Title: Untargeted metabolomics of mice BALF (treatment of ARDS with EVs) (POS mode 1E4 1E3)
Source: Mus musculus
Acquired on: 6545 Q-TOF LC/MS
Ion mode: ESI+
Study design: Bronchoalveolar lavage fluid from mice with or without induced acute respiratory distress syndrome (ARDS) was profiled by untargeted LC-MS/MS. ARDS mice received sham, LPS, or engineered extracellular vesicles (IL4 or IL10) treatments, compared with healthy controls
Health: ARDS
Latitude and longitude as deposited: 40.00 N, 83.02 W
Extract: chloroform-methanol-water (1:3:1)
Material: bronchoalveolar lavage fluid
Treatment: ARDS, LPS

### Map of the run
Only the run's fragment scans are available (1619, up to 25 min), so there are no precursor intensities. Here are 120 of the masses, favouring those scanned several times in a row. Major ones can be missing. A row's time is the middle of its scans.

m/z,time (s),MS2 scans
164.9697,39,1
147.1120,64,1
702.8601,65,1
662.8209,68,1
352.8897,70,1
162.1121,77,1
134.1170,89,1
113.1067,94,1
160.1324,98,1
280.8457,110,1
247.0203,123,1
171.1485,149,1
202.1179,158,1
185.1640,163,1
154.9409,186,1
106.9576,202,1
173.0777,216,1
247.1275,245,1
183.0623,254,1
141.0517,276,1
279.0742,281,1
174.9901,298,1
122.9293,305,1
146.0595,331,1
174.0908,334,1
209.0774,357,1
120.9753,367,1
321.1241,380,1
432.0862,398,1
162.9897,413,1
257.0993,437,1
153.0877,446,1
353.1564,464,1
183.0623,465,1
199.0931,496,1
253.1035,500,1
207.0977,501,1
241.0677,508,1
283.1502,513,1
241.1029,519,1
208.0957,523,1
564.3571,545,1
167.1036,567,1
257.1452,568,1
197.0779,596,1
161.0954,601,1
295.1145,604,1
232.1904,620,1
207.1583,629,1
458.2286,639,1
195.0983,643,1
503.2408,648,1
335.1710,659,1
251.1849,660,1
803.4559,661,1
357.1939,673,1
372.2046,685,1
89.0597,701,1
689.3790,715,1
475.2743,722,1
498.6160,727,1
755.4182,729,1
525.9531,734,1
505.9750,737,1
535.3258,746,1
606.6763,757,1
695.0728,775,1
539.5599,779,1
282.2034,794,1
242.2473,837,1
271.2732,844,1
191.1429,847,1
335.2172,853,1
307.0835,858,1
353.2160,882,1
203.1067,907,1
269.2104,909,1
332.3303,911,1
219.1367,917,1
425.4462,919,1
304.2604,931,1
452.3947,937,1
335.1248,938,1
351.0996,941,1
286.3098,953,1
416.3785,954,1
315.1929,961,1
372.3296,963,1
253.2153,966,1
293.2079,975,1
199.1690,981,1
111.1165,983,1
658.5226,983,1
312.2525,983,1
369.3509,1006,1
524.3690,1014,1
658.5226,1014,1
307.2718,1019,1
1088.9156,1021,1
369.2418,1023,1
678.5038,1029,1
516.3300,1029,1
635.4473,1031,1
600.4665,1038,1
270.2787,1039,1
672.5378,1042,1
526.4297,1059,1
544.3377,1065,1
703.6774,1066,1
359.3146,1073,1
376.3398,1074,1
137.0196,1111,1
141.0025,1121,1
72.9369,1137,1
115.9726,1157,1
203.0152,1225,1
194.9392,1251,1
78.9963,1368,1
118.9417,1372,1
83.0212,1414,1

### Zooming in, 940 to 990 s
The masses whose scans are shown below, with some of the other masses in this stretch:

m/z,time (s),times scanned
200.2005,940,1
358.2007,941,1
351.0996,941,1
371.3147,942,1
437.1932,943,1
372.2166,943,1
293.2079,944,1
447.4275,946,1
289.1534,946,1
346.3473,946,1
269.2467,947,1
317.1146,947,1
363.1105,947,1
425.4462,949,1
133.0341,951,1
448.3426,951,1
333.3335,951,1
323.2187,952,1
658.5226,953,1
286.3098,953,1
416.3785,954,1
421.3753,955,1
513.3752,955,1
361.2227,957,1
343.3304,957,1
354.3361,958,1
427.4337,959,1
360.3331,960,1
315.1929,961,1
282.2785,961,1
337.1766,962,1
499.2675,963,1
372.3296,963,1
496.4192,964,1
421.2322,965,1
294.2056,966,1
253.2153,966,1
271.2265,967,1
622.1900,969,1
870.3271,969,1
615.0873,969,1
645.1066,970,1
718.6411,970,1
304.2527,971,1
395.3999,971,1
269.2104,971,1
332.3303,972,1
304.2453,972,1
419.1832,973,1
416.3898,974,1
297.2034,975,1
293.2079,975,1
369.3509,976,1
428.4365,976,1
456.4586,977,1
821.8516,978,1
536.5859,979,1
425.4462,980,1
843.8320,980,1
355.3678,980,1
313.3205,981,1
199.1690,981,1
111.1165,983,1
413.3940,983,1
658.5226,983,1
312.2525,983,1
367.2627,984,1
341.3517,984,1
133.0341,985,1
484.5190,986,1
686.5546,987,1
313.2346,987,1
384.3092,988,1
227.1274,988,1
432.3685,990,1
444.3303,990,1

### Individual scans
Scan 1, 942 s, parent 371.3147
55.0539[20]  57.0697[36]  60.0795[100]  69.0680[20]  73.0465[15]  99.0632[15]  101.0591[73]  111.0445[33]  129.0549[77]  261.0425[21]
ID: The ion is C22H43O4+.
Assigned peaks:
- 129.0549 C6H9O3+
- 111.0445 C6H7O2+
- 101.0591 C5H9O2+
- 57.0697 C4H9+
- 55.0539 C4H7+

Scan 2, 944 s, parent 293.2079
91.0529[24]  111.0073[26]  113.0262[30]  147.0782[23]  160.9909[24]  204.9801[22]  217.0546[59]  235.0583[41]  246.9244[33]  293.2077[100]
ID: Unknown.

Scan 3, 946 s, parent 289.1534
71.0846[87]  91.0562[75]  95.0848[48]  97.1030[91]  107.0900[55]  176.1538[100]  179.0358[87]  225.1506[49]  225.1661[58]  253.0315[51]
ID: No confident match or formula.

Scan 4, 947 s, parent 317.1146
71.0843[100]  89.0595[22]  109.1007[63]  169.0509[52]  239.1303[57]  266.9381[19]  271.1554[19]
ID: No confident match or formula.

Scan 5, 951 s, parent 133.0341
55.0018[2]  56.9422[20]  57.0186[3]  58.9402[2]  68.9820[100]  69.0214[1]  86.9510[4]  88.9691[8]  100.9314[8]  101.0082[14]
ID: Likely magnesium adduct ion: MgC3H9O4+.

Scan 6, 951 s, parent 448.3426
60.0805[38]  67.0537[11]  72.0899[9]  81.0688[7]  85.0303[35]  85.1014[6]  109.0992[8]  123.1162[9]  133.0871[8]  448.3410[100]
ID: Ion formula probably C27H46NO4+.
Assigned peaks:
- 448.3410 precursor
- 123.1162 C9H15+
- 85.1014 C6H13+
- 81.0688 C6H9+
- 67.0537 C5H7+
- 60.0805 C3H10N+

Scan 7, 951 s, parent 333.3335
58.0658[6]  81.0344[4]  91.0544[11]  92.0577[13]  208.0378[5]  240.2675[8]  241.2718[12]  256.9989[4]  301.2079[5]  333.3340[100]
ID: No confident match or formula.

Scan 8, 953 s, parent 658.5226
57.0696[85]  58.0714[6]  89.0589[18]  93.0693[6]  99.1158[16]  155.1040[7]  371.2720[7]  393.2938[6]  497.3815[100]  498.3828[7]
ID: Ion formula probably C37H72NO8+. Likely class: Carboxylic acids and derivatives.
Candidates for C37H68O8 [M+NH4]+, with the chance of each:
- CCCCC(CC)C(=O)OCC(COC(=O)C(CC)CCCC)(COC(=O)C(CC)CCCC)COC(=O)C(CC)CCCC: 0.43
- CC(C)CCCCC(=O)OCC(COC(=O)CCCCC(C)C)(COC(=O)CCCCC(C)C)COC(=O)CCCCC(C)C: 0.04
- [3-octanoyloxy-2,2-bis(octanoyloxymethyl)propyl] octanoate, CCCCCCCC(=O)OCC(COC(=O)CCCCCCC)(COC(=O)CCCCCCC)COC(=O)CCCCCCC: 0.04
- CCCC(CCC)C(=O)OCC(COC(=O)C(CCC)CCC)(COC(=O)C(CCC)CCC)COC(=O)C(CCC)CCC: 0.03
- not listed: 0.46
Assigned peaks:
- 497.3815 C29H53O6+
- 99.1158 C7H15+
- 93.0693 C7H9+
- 57.0696 C4H9+

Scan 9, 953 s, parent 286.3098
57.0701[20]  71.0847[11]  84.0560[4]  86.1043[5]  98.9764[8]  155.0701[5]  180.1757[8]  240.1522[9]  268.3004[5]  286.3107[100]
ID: C18H40NO+; most likely C18H39NO as [M+H]+. No structure assigned.

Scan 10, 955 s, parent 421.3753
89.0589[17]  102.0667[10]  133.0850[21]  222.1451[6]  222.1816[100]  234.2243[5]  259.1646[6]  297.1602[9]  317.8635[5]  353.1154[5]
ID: Ion formula probably C24H50N2NaO2+. This ion alone may not settle the call.
Assigned peaks:
- 222.1816 C12H25NNaO+
- 222.1451 C11H21NNaO2+

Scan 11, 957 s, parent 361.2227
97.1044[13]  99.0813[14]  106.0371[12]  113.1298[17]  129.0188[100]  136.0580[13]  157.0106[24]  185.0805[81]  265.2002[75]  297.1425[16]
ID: Unassigned.

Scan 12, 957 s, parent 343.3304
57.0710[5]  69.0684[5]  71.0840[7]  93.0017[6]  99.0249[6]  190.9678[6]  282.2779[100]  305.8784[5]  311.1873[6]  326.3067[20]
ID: The ion is C20H43N2O2+.
Assigned peaks:
- 282.2779 C18H36NO+ (C2H7NO lost)
- 71.0840 C5H11+
- 69.0684 C5H9+

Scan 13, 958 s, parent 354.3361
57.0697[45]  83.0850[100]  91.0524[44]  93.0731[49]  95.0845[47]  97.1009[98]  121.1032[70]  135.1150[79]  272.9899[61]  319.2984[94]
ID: Ion formula probably C22H44NO2+.

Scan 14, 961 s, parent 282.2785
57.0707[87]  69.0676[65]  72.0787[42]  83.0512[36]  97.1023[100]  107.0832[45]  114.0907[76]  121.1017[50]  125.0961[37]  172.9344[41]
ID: The ion is C18H36NO+. This scan alone may not settle the call.

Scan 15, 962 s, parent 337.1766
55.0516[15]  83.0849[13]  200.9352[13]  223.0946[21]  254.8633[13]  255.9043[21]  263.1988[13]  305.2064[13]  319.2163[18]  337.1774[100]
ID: The ion is C20H26NaO3+. This ion alone may not settle the call.

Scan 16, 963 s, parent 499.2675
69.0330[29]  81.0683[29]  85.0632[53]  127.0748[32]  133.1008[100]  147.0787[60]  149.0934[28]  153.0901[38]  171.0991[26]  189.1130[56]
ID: Tentative formulas, best first: C30H35N4O3+ 0.14.

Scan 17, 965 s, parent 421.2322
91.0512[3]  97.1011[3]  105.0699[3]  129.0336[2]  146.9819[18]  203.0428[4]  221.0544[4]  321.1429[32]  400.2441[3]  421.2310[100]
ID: [M+Na]+ of C18H39O7P. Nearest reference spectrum Tri(butoxyethyl)phosphate, CCCCOCCOP(=O)(OCCOCCCC)OCCOCCCC; the fit is partial, so an isomer is as likely.
Assigned peaks:
- 421.2310 precursor
- 321.1429 C12H27NaO6P+
- 203.0428 C6H13NaO4P+
- 146.9819 C2H5NaO4P+

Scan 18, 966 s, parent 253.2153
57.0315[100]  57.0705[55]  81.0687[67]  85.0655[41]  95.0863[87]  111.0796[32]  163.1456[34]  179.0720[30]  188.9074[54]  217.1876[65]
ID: Ion formula probably C16H29O2+. Much of the strong signal is not assigned to this ion.

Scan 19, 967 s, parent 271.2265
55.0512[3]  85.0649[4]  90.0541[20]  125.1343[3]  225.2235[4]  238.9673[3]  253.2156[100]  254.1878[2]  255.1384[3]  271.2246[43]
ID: Ion formula probably C16H31O3+. This scan alone may not settle the call.
Assigned peaks:
- 271.2246 precursor
- 253.2156 C16H29O2+ (H2O lost)

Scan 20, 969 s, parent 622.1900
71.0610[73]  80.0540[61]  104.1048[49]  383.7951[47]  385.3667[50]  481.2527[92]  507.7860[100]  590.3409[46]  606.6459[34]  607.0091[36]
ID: Unassigned.

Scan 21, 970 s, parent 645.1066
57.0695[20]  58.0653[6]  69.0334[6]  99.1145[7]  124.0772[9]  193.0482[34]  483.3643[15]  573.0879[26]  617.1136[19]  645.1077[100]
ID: Mass differences fit CO to 617.1136.

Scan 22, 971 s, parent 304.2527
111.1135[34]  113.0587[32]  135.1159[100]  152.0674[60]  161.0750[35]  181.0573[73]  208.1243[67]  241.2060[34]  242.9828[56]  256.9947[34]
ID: Not annotated.

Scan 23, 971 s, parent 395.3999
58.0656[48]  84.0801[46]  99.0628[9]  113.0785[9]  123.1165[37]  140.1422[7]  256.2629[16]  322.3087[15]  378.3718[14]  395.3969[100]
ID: Tentatively N-(2,2,6,6-tetramethylpiperidin-4-yl)hexadecanamide, CCCCCCCCCCCCCCCC(=O)NC1CC(C)(C)NC(C)(C)C1 or a related isomer (C25H50N2O, [M+H]+).
Assigned peaks:
- 395.3969 precursor
- 378.3718 C25H48NO+ (NH3 lost)
- 322.3087 C21H40NO+ (C4H11N lost)
- 256.2629 C16H34NO+
- 140.1422 C9H18N+
- 123.1165 C9H15+
- 84.0801 C5H10N+
- 58.0656 C3H8N+

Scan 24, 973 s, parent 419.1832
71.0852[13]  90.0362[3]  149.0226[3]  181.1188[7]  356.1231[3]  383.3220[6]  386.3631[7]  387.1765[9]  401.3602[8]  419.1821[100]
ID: Ion formula probably C24H28NaO5+. This ion alone may not settle the call.

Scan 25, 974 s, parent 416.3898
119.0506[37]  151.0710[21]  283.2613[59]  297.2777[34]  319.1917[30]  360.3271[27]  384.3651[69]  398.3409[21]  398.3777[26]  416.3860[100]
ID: Mass differences fit H2O to 398.3777, CH4O to 384.3651, C4H8 to 360.3271.

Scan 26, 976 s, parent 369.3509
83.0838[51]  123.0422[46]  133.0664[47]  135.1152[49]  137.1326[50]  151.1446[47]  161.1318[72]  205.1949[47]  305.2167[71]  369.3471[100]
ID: Ion formula probably C27H45+.

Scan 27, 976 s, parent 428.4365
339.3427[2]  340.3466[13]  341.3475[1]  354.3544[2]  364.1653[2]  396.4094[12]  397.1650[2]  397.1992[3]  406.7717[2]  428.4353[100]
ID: Mass differences fit CH4O to 396.4094.

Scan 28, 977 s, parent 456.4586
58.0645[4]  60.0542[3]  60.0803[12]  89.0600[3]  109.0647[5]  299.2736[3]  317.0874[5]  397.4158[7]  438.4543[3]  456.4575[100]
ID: Unassigned.

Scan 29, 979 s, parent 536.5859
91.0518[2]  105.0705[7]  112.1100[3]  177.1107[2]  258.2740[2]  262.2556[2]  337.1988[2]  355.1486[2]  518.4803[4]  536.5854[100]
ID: Unknown.

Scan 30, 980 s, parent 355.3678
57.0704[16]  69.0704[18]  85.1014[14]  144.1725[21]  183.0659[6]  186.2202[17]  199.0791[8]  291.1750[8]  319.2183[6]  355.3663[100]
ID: Ion formula probably C22H47N2O+. This scan alone may not settle the call.

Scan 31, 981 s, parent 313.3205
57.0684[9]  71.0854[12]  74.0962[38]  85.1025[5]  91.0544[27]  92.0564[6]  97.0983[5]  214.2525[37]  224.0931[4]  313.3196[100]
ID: C19H41N2O+; most likely C19H40N2O as [M+H]+. No structure assigned. Likely class: Organic carbonic acids and derivatives.
Assigned peaks:
- 313.3196 precursor
- 214.2525 C14H32N+ (C5H9NO lost)
- 91.0544 C7H7+
- 74.0962 C4H12N+
- 71.0854 C5H11+
- 57.0684 C4H9+

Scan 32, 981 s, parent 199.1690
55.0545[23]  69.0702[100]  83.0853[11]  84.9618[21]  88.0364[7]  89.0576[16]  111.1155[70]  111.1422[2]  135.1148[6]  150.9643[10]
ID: The ion is C12H23O2+.
Candidates, with the chance of each:
- CC(C)C(=O)OCC(C)(C)C(O)C(C)C as [M+H-H2O]+: 0.16
- (1-hydroxy-2,2,4-trimethylpentan-3-yl) 2-methylpropanoate, CC(C)C(=O)OC(C(C)C)C(C)(C)CO as [M+H-H2O]+: 0.07
- [(Z)-oct-5-enyl] 2-methylpropanoate, CCC=CCCCCOC(=O)C(C)C as [M+H]+: 0.04
- not listed: 0.73
Assigned peaks:
- 111.1155 C8H15+ (C4H8O2 lost)
- 83.0853 C6H11+
- 69.0702 C5H9+
- 55.0545 C4H7+

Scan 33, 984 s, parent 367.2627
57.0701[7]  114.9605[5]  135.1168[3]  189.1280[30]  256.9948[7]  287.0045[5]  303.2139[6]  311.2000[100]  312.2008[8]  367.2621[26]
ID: Ion formula probably C25H35O2+. This scan alone may not settle the call.
Assigned peaks:
- 367.2621 precursor
- 311.2000 C21H27O2+ (C4H8 lost)
- 57.0701 C4H9+

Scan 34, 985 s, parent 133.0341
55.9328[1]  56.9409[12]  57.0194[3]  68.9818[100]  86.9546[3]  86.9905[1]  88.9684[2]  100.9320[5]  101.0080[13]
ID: Likely magnesium adduct ion: MgC3H9O4+.

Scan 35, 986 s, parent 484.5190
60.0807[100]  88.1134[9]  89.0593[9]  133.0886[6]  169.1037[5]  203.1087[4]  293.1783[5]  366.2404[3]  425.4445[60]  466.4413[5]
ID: Mass differences fit C3H9N to 425.4445. Tentative formulas, best first: C30H66N3O+ 0.11.

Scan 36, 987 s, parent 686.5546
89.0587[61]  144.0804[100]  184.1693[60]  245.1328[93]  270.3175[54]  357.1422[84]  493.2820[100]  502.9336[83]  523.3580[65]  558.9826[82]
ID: Ion formula probably C39H76NO8+. This scan alone may not settle the call.

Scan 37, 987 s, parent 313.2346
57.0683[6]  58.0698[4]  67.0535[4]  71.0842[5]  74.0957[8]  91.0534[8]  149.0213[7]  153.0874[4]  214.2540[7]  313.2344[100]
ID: Ion formula probably C18H33O4+. This spectrum alone may not be enough to confirm it.

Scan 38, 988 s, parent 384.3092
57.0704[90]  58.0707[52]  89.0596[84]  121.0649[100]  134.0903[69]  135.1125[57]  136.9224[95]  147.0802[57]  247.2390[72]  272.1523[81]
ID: Ion formula probably C22H42NO4+. Much of the strong signal is not assigned to this ion.

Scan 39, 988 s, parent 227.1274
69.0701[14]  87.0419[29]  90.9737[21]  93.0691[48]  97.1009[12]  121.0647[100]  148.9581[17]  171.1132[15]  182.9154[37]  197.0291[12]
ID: Ion formula probably C12H19O4+.
Assigned peaks:
- 121.0647 C8H9O+
- 97.1009 C7H13+
- 93.0691 C7H9+
- 69.0701 C5H9+

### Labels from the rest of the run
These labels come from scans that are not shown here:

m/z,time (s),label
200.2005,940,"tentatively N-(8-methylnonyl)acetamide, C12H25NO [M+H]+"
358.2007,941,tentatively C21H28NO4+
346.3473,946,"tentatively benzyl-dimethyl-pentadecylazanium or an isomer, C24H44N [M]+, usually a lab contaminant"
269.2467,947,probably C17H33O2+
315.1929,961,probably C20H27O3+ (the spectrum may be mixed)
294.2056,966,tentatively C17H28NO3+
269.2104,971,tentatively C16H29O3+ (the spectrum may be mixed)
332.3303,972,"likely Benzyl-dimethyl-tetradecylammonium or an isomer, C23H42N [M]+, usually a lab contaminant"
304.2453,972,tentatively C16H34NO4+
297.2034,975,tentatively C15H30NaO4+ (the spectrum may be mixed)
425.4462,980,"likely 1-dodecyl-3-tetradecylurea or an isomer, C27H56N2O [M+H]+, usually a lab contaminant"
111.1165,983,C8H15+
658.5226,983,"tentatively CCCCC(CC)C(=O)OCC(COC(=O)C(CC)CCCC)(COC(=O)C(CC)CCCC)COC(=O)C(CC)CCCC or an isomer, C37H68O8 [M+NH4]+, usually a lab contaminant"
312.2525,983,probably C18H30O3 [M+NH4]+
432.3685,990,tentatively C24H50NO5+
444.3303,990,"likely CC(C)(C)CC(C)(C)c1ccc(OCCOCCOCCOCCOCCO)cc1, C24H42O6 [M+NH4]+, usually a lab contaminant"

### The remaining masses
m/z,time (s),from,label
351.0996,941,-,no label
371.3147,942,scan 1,C22H43O4+
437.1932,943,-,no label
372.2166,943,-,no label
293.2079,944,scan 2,no label
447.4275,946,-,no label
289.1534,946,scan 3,no label
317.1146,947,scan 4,no label
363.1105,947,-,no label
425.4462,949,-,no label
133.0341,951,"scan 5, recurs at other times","probably a magnesium adduct ion (perhaps background, or a peak's tail)"
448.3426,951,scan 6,tentatively C27H46NO4+
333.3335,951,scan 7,no label
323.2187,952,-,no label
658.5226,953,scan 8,tentatively C37H72NO8+
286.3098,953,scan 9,probably C18H39NO [M+H]+
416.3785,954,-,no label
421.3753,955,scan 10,tentatively C24H50N2NaO2+
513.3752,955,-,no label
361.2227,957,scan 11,no label
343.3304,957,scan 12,C20H43N2O2+
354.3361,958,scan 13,tentatively C22H44NO2+
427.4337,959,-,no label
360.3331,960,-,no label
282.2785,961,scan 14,probably C18H36NO+
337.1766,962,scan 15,probably C20H26NaO3+
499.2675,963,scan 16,no label
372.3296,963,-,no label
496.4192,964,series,"likely an ethoxylated polymer, one of a series with steps of C2H4O"
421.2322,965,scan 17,"tentatively Tri(butoxyethyl)phosphate or an isomer, C18H39O7P [M+Na]+, usually a lab contaminant"
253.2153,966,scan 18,tentatively C16H29O2+ (the spectrum may be mixed)
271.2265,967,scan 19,tentatively C16H31O3+
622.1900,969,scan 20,no label
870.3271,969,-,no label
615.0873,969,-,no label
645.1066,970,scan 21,no label
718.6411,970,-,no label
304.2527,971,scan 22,no label
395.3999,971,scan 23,"tentatively N-(2,2,6,6-tetramethylpiperidin-4-yl)hexadecanamide or an isomer, C25H50N2O [M+H]+, usually a lab contaminant"
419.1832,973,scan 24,tentatively C24H28NaO5+
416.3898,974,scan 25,no label
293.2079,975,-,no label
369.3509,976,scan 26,tentatively C27H45+
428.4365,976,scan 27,no label
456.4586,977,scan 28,no label
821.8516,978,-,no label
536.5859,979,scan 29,no label
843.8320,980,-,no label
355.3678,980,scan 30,tentatively C22H47N2O+
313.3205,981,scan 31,probably C19H40N2O [M+H]+
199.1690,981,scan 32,C12H23O2+
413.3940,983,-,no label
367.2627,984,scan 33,tentatively C25H35O2+
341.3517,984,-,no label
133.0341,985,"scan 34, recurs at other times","probably a magnesium adduct ion (perhaps background, or a peak's tail)"
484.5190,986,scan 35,no label
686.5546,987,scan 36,tentatively C39H76NO8+
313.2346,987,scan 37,tentatively C18H33O4+
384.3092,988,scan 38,tentatively C22H42NO4+ (the spectrum may be mixed)
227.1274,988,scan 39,tentatively C12H19O4+